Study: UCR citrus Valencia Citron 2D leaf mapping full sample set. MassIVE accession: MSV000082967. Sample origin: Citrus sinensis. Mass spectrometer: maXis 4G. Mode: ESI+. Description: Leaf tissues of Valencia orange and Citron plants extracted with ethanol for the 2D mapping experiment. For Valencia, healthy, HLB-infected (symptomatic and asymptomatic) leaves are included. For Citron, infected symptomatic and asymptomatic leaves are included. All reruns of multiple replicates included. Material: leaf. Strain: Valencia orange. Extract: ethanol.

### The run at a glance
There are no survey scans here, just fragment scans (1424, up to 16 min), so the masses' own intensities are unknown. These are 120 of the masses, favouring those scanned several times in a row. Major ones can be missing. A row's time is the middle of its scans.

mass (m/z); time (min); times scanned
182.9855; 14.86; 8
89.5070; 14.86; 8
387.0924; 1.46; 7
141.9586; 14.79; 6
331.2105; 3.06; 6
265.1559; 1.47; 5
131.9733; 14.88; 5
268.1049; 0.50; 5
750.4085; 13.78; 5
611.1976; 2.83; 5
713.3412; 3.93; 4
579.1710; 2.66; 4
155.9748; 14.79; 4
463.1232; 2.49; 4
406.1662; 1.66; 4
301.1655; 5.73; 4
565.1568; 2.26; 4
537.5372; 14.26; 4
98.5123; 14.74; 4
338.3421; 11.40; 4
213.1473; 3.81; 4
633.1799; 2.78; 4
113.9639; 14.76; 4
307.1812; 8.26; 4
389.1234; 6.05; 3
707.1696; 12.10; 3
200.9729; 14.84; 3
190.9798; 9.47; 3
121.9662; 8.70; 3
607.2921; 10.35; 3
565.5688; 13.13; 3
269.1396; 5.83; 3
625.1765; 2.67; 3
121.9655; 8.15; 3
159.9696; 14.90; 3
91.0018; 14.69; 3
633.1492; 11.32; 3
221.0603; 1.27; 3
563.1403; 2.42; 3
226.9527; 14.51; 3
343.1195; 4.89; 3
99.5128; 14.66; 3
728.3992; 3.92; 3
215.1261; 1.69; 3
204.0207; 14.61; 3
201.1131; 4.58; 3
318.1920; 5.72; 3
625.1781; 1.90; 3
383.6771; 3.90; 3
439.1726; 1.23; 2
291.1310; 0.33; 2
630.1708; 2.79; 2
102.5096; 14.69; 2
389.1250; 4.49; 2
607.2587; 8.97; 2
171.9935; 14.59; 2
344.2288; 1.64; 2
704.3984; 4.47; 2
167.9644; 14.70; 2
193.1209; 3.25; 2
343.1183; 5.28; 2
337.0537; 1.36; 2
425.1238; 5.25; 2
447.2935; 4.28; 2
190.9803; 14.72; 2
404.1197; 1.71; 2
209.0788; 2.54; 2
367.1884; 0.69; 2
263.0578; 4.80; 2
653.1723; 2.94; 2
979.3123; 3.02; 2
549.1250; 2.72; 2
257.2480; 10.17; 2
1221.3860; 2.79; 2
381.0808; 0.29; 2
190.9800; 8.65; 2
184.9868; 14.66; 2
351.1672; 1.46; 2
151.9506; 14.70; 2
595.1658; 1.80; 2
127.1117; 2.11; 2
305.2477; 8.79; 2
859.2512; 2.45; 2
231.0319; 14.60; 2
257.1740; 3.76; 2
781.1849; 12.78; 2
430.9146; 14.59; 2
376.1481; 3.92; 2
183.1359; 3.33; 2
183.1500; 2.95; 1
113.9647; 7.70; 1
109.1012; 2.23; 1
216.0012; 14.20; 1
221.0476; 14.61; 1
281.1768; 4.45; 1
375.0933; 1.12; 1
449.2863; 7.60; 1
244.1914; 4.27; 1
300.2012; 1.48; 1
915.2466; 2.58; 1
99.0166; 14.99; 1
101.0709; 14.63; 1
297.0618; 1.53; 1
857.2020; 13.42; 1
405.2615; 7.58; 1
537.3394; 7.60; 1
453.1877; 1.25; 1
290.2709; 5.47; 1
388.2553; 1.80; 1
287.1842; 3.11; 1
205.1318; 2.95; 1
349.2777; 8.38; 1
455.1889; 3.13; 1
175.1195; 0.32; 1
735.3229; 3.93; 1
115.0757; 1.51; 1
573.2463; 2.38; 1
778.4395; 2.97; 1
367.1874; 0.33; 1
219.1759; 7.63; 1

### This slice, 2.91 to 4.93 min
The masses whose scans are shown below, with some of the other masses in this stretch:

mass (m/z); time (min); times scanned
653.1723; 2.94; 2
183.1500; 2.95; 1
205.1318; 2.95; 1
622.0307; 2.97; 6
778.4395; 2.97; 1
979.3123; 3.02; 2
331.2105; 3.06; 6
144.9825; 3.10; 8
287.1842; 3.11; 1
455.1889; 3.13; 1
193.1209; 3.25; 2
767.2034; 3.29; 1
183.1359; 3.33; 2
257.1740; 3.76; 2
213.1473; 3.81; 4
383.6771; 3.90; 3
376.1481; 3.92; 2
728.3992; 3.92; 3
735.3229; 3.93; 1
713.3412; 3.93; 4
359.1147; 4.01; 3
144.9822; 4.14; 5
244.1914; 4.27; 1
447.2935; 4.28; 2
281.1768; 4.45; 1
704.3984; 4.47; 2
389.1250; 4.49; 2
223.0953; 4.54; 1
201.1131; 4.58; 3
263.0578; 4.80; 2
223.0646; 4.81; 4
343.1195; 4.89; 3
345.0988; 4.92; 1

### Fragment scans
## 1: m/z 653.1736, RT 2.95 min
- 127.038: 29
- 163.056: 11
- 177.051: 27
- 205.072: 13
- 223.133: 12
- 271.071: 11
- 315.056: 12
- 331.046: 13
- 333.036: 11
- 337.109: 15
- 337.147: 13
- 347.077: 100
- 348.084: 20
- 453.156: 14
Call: Likely formula C29H32O17 ([M+H]+, ion C29H33O17+). This scan alone may not settle the call.
Fragment ions:
127.038 C6H7O3+
205.072 C8H13O6+
223.133 C13H19O3+
315.056 C9H15O12+
331.046 C16H11O8+
337.109 C13H21O10+
337.147 C14H25O9+
347.077 C17H15O8+

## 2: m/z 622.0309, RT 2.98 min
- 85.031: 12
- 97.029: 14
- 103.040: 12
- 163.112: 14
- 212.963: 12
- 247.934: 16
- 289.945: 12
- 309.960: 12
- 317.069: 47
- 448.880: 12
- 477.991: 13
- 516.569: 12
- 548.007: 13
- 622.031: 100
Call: No annotation.

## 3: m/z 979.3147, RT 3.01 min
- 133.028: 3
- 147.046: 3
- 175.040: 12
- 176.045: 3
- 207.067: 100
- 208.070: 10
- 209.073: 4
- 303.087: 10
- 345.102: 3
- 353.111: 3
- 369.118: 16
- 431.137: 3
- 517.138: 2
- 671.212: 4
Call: Best ion formula, uncertain: C45H55O24+. This scan alone may not settle the call.

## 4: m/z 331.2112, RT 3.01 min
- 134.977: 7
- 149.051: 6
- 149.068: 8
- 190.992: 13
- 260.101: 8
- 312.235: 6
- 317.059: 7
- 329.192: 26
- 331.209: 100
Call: Ion formula C15H32NaO6+; adduct and structure open. Another ion of the same compound would help confirm this.

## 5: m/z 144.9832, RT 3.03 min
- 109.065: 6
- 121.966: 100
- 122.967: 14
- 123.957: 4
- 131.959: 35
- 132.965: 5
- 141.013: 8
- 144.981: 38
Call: Best ion formula, uncertain: C5H2N2NaS+. This scan alone may not settle the call. Some main peaks are unassigned, so the spectrum may be mixed.

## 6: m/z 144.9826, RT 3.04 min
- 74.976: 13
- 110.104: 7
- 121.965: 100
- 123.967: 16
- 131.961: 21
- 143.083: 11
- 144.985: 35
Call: Best ion formula, uncertain: C2H7ClO3P+. This scan alone may not settle the call. Some main peaks are unassigned, so the spectrum may be mixed.

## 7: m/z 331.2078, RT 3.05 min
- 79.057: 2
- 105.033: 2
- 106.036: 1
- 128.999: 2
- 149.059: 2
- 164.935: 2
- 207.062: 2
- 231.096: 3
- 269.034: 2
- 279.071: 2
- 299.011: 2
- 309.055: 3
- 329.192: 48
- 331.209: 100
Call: Ion formula C15H32NaO6+; adduct and structure open. Another ion of the same compound would help confirm this.

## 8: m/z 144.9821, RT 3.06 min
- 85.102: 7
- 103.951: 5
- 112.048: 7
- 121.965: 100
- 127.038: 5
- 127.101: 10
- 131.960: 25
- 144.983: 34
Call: Reads as inorganic or metal-containing ion.

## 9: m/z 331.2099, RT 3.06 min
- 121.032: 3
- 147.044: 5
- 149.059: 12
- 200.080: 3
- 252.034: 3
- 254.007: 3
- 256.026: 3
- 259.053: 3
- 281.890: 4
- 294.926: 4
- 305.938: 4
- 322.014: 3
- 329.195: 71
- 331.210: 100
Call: Ion formula C15H32NaO6+; adduct and structure open. Another ion of the same compound would help confirm this.

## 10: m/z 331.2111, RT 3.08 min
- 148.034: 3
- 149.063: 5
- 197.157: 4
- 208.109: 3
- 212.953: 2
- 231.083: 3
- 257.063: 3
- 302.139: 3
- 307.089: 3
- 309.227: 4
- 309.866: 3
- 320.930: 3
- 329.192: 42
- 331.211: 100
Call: Best ion formula, uncertain: C15H32NaO6+. Another ion of the same compound would help confirm this.

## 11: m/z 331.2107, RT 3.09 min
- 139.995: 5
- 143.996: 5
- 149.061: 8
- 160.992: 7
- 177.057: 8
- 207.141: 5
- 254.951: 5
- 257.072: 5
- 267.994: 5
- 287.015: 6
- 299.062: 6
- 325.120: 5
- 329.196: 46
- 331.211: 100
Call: Best ion formula, uncertain: C15H32NaO6+. Another ion of the same compound would help confirm this.

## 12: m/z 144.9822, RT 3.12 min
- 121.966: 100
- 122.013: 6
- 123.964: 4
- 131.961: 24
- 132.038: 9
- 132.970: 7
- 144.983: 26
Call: Reads as inorganic or metal-containing ion.

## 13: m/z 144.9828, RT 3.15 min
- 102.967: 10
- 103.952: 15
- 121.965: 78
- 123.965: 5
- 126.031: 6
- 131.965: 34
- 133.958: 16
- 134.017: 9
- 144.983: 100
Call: Reads as inorganic or metal-containing ion.

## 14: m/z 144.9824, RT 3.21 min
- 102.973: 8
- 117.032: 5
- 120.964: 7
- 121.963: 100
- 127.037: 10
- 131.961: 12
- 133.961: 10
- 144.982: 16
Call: Reads as inorganic or metal-containing ion.

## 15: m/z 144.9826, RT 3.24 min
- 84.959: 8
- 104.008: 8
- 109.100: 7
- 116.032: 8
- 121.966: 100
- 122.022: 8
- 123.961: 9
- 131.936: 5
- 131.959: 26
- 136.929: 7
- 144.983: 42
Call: Best ion formula, uncertain: C5H2N2NaS+. This scan alone may not settle the call. Some main peaks are unassigned, so the spectrum may be mixed.

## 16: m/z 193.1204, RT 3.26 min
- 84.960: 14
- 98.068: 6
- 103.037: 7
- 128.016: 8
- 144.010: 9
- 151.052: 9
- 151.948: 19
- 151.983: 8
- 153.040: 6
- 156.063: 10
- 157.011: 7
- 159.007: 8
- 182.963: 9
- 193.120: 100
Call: Ion formula C10H18NaO2+; adduct and structure open. Another ion of the same compound would help confirm this.

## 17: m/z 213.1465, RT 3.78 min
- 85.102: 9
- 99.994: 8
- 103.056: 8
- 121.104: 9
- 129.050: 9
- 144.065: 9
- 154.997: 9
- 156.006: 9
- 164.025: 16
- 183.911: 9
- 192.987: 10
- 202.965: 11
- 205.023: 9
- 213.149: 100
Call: Best ion formula, uncertain: C12H21O3+. This scan alone may not settle the call.

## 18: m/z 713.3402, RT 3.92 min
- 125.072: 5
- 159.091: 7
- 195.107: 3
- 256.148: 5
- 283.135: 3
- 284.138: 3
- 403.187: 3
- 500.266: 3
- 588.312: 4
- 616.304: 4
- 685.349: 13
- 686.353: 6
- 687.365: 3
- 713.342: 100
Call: Best ion formula, uncertain: C37H45N8O7+. This scan alone may not settle the call.
Fragment ions:
159.091 C10H11N2+
283.135 C7H19N6O6+
284.138 C16H18N3O2+
685.349 C36H45N8O6+ (CO lost)
713.342 C37H45N8O7+ precursor

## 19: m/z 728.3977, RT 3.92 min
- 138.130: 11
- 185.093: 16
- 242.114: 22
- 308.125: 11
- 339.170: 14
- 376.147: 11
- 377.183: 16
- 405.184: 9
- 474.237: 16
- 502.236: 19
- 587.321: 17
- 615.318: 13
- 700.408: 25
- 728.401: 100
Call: Best ion formula, uncertain: C36H54N7O9+.
Fragment ions:
339.170 C20H23N2O3+
615.318 C35H43N4O6+
728.401 C36H54N7O9+ precursor
Candidates for C36H53N7O9 [M+H]+, with the chance of each:
CC(C)CC1NC(=O)C(Cc2ccc(O)cc2)NC(=O)CNC(=O)C(CO)NC(=O)C2CCCN2C(=O)C2CCCN2C(=O)C(CC(C)C)NC1=O (0.23)
Citrusin III, CC(C)CC1NC(=O)C2CCCN2C(=O)C(CO)NC(=O)CNC(=O)C(Cc2ccc(O)cc2)NC(=O)C2CCCN2C(=O)C(CC(C)C)NC1=O (0.07)
something else (0.70)

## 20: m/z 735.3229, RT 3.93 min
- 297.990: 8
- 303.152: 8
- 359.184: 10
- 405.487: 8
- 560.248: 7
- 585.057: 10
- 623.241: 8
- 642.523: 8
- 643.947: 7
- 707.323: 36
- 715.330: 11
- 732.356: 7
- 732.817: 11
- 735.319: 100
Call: Best ion formula, uncertain: C37H44N8NaO7+. Another ion of the same compound would help confirm this.
Fragment ions:
707.323 C36H44N8NaO6+ (CO lost)
735.319 C37H44N8NaO7+ precursor

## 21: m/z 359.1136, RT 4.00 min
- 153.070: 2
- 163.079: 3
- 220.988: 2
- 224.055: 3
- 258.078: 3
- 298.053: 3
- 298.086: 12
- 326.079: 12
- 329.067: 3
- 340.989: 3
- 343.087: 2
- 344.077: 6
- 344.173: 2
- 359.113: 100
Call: Best ion formula, uncertain: C19H19O7+.

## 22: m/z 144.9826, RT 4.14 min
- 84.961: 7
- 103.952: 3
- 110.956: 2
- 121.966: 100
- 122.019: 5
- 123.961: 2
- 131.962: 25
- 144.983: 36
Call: Best ion formula, uncertain: C5H2N2NaS+. This scan alone may not settle the call. Some main peaks are unassigned, so the spectrum may be mixed.

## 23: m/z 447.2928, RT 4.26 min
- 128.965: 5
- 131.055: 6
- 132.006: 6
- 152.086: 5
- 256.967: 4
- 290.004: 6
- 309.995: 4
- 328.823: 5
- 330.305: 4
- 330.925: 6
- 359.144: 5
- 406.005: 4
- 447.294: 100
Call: Ion formula C21H44NaO8+; adduct and structure open. Another ion of the same compound would help confirm this.

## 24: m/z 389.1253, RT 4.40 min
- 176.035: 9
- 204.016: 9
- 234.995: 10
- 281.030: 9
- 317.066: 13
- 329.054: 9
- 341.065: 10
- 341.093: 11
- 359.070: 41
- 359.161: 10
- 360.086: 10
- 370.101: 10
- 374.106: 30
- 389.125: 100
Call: Ion formula C20H21O8+; adduct and structure open. This scan alone may not settle the call.

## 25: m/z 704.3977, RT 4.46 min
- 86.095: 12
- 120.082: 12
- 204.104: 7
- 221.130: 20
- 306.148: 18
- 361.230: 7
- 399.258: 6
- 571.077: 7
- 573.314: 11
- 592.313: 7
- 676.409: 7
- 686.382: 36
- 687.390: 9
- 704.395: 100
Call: Likely formula C34H53N7O9 ([M+H]+, ion C34H54N7O9+). This scan alone may not settle the call.
Fragment ions:
86.095 C5H12N+
120.082 C8H10N+
306.148 C20H20NO2+
361.230 C17H33N2O6+
592.313 C32H42N5O6+
686.382 C34H52N7O8+ (H2O lost)
704.395 C34H54N7O9+ precursor

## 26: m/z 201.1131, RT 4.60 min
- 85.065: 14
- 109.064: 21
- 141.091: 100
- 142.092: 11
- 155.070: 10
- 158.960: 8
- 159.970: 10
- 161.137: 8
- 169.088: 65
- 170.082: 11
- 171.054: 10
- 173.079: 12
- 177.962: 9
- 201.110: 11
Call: Best ion formula, uncertain: C10H17O4+.
Fragment ions:
85.065 C5H9O+
109.064 C7H9O+ (C3H8O3 lost)
141.091 C8H13O2+ (C2H4O2 lost)
155.070 C8H11O3+ (C2H6O lost)
201.110 C10H17O4+ precursor
Candidates for C10H16O4 [M+H]+, with the chance of each:
methyl 2-(3-acetyloxycyclopentyl)acetate, COC(=O)CC1CCC(OC(C)=O)C1 (0.07)
dimethyl 2-methyl-5-methylidenehexanedioate, C=C(CCC(C)C(=O)OC)C(=O)OC (0.03)
dimethyl (E)-2,5-dimethylhex-2-enedioate, COC(=O)C(C)=CCC(C)C(=O)OC (0.03)
something else (0.87)

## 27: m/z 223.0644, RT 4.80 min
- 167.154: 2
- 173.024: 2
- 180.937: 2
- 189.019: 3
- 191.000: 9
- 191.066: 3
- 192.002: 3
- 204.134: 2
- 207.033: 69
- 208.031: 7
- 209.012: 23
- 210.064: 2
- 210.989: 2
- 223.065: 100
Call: Reads as siloxane background ion.

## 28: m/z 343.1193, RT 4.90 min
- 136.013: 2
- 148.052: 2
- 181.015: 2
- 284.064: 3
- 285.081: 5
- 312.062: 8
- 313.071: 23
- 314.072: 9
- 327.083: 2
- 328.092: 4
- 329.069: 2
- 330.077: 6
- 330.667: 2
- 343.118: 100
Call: Ion formula C19H19O6+; adduct and structure open. This scan alone may not settle the call.

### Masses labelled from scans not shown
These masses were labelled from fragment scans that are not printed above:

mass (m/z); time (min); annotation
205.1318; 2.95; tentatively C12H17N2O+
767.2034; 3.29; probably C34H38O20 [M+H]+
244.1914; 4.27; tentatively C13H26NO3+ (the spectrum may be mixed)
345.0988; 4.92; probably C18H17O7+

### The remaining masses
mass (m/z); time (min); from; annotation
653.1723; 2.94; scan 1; probably C29H32O17 [M+H]+
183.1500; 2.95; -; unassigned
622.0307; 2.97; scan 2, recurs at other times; unassigned (perhaps background, or a peak's tail)
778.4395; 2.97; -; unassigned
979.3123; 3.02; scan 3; tentatively C45H55O24+
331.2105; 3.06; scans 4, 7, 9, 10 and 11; probably C15H32NaO6+
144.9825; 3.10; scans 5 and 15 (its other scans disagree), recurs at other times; tentatively C5H2N2NaS+ (the spectrum may be mixed) (perhaps background, or a peak's tail)
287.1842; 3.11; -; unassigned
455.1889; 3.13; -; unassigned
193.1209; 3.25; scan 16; probably C10H18NaO2+
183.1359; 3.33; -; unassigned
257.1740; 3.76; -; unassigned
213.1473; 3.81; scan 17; tentatively C12H21O3+
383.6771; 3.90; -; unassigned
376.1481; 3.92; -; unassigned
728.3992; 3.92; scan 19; tentatively C36H54N7O9+
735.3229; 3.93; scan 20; tentatively C37H44N8NaO7+
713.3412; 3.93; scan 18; tentatively C37H45N8O7+
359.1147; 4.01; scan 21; tentatively C19H19O7+
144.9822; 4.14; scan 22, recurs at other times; tentatively C5H2N2NaS+ (the spectrum may be mixed) (perhaps background, or a peak's tail)
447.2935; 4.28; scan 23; probably C21H44NaO8+
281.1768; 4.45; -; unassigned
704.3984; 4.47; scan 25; probably C34H53N7O9 [M+H]+
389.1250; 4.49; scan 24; probably C20H21O8+
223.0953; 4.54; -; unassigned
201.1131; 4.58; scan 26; tentatively C10H17O4+
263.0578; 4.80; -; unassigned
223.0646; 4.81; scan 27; probably a siloxane background ion
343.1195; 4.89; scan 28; probably C19H19O6+